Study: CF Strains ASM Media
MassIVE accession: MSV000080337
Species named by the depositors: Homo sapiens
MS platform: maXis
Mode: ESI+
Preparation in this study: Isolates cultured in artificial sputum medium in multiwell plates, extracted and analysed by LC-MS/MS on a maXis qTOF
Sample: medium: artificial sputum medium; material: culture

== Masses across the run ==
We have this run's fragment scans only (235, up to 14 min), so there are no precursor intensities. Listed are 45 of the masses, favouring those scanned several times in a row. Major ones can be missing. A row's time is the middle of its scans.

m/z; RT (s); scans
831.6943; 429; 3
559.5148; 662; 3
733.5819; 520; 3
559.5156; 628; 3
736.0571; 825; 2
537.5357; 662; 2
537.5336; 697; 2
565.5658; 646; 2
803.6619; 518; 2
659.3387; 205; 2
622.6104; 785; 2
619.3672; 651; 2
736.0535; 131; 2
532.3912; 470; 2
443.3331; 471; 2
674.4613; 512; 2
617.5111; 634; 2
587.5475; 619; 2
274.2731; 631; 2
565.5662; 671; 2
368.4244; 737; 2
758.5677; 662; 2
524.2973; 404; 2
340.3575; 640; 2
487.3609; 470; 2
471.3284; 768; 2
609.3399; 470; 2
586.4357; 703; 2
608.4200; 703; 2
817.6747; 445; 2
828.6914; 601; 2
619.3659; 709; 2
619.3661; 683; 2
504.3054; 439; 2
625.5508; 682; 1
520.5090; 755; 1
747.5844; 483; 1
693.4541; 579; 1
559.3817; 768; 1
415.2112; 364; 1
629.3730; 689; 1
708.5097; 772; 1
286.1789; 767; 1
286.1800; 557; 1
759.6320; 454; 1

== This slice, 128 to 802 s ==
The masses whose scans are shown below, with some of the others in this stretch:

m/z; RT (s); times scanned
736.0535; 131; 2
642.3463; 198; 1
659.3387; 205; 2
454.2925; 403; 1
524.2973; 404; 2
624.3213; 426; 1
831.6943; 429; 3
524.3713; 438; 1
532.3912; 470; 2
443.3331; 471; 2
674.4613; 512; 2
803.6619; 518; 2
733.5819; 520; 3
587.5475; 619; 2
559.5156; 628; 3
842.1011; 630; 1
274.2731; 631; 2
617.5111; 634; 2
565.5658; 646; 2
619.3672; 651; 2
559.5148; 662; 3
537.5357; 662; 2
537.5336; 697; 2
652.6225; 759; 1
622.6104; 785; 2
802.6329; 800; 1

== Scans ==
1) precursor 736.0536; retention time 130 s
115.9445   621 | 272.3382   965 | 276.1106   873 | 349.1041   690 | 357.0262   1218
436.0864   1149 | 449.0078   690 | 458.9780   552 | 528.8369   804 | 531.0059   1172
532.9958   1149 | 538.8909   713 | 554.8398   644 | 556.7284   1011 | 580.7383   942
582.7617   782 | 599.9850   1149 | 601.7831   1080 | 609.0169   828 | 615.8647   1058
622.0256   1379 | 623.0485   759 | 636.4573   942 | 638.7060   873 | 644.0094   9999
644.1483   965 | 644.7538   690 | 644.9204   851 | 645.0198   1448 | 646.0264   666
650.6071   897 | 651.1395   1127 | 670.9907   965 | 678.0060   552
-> Ion formula probably C34H19NNaO17+. Estimated probability 0.58.

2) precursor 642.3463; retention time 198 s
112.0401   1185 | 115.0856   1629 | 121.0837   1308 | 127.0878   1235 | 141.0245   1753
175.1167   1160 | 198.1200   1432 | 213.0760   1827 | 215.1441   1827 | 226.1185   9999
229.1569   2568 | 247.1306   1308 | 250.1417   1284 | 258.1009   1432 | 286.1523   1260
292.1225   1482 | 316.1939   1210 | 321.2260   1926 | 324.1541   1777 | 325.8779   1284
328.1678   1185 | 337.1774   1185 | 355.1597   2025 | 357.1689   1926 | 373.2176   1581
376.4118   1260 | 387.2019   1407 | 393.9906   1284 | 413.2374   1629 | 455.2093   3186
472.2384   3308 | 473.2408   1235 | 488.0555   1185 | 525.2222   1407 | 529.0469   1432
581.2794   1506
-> Low-mass fragments fit 127.0878 C6H11N2O+, 115.0856 C5H11N2O+, 112.0401 C5H6NO2+.

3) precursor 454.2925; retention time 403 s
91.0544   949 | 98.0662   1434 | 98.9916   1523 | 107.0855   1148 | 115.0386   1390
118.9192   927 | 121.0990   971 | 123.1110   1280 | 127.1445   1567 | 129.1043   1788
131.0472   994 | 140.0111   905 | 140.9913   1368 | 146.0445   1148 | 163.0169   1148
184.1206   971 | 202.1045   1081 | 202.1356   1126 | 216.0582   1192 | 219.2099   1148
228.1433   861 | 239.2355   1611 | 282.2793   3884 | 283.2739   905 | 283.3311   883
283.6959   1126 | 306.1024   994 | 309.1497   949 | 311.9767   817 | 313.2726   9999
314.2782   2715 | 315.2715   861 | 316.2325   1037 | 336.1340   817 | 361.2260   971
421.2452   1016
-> LPE 16:0, C21H44NO7P, [M+H]+; lysophosphatidylethanolamine by its class-specific fragments.
Annotated peaks:
91.0544: C7H7+
107.0855: C8H11+
115.0386: C5H7O3+
140.0111: C2H7NO4P+
146.0445: C5H8NO4+
219.2099: C16H27+
239.2355: C16H31O+
282.2793: C18H36NO+
313.2726: C19H37O3+

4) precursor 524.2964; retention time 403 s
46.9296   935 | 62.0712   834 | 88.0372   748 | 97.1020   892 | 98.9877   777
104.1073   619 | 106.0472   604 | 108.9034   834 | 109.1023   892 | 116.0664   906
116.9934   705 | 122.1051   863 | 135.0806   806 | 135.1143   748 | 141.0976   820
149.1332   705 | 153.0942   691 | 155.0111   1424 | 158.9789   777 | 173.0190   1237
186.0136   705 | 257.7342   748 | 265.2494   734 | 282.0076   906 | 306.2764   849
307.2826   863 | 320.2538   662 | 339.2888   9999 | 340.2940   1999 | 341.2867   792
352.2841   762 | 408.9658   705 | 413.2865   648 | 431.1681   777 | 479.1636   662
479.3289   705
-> The ion is C24H47NO9P+. Estimated probability 0.96. Likely class: Glycerophospholipids.
Annotated peaks:
97.1020: C7H13+
104.1073: C5H14NO+
109.1023: C8H13+
135.0806: C9H11O+
149.1332: C11H17+
155.0111: C3H8O5P+
339.2888: C21H39O3+
352.2841: C21H38NO3+
413.2865: C23H41O6+

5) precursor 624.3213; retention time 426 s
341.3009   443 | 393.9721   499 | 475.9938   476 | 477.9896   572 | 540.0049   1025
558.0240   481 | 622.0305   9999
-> Ion formula probably C27H53NaO12P+. The selected precursor is its M+1 isotope peak.

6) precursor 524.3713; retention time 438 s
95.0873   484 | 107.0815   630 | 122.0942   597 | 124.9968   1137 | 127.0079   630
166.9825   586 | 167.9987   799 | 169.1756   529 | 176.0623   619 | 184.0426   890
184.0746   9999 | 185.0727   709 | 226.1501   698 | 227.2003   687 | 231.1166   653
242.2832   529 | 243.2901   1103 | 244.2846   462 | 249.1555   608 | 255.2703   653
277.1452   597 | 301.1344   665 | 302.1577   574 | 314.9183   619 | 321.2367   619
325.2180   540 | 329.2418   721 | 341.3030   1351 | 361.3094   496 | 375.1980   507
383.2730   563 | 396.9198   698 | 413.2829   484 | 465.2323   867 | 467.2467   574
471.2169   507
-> The ion is C26H55NO7P+. Estimated probability 0.99.
Annotated peaks:
227.2003: C14H27O2+
242.2832: C16H36N+
255.2703: C17H35O+
277.1452: C16H21O4+
341.3030: C21H41O3+
361.3094: C24H41O2+
413.2829: C23H42O4P+

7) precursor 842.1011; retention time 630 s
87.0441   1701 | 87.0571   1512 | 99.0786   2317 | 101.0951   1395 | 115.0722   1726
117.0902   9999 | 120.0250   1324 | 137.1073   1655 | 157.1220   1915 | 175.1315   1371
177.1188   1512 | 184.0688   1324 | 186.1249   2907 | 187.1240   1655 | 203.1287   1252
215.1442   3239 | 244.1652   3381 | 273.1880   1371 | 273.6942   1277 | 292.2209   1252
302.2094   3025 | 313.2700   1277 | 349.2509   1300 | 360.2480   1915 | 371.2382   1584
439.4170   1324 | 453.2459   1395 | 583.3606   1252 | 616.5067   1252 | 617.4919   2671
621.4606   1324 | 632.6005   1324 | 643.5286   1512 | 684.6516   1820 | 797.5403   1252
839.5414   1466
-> Low-mass fragments fit 137.1073 C8H13N2+, 87.0441 C4H7O2+.

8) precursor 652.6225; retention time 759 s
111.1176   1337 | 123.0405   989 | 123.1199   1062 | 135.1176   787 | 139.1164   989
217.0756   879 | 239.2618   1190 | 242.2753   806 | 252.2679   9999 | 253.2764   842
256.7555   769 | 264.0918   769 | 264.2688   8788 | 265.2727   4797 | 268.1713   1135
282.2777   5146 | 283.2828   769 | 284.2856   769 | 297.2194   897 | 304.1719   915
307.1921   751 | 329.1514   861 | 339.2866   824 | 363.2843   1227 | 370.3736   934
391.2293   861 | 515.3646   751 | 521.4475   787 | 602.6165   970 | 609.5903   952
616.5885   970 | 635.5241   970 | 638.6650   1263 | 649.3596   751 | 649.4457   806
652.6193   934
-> Probably Cer 41:1;O3, C41H81NO4, as [M+H]+. Estimated probability 0.75.
Annotated peaks:
111.1176: C8H15+
135.1176: C10H15+
252.2679: C17H34N+
264.2688: C18H34N+
282.2777: C18H36NO+
339.2866: C21H39O3+
652.6193: C41H82NO4+ (precursor)

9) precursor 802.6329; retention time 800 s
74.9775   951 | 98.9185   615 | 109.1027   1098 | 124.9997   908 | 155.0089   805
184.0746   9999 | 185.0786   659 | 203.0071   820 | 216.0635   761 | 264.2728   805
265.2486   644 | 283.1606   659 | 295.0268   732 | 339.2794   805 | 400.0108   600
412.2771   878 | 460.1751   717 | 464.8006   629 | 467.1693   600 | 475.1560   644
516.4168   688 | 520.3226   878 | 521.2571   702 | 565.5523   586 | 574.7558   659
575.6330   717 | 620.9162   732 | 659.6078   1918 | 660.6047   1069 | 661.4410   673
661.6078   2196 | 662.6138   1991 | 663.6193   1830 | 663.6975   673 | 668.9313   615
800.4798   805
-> Ion formula probably C45H89NO8P+. Estimated probability 0.89.
Annotated peaks:
124.9997: C2H6O4P+
216.0635: C5H15NO6P+
516.4168: C29H59NO4P+
565.5523: C37H73O3+
659.6078: C40H84O4P+
660.6047: C39H83NO4P+

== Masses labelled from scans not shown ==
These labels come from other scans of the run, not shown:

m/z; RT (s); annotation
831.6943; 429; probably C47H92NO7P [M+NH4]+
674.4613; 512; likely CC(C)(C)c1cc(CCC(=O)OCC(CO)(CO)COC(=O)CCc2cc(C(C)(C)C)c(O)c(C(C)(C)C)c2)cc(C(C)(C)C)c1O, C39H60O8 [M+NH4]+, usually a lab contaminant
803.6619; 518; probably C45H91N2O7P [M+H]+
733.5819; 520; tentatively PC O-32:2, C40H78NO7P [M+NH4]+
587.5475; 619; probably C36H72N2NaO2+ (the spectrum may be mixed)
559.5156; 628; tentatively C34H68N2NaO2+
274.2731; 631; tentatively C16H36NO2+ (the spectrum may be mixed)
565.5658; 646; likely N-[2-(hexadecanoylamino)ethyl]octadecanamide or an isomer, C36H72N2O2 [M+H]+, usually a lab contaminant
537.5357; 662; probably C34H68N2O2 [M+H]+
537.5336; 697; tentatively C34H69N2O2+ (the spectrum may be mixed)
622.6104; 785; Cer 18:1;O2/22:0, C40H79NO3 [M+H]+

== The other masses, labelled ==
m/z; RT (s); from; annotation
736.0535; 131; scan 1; tentatively C34H19NNaO17+
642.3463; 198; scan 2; no label
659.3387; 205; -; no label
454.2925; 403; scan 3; LPE 16:0, C21H44NO7P [M+H]+
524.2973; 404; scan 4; C24H47NO9P+
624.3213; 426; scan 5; perhaps an isotope peak of C27H53NaO12P+
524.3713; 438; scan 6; C26H55NO7P+
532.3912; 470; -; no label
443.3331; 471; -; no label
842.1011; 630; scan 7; no label
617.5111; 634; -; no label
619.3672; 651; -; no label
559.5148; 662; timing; probably [M+Na]+ of the molecule that gives 537.5357 (C34H68N2O2)
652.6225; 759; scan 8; likely Cer 41:1;O3, C41H81NO4 [M+H]+
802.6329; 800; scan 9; tentatively C45H89NO8P+

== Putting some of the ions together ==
- At 662 s, 2 masses probably come from one molecule, C34H68N2O2: 537.5357 [M+H]+ and 559.5148 [M+Na]+.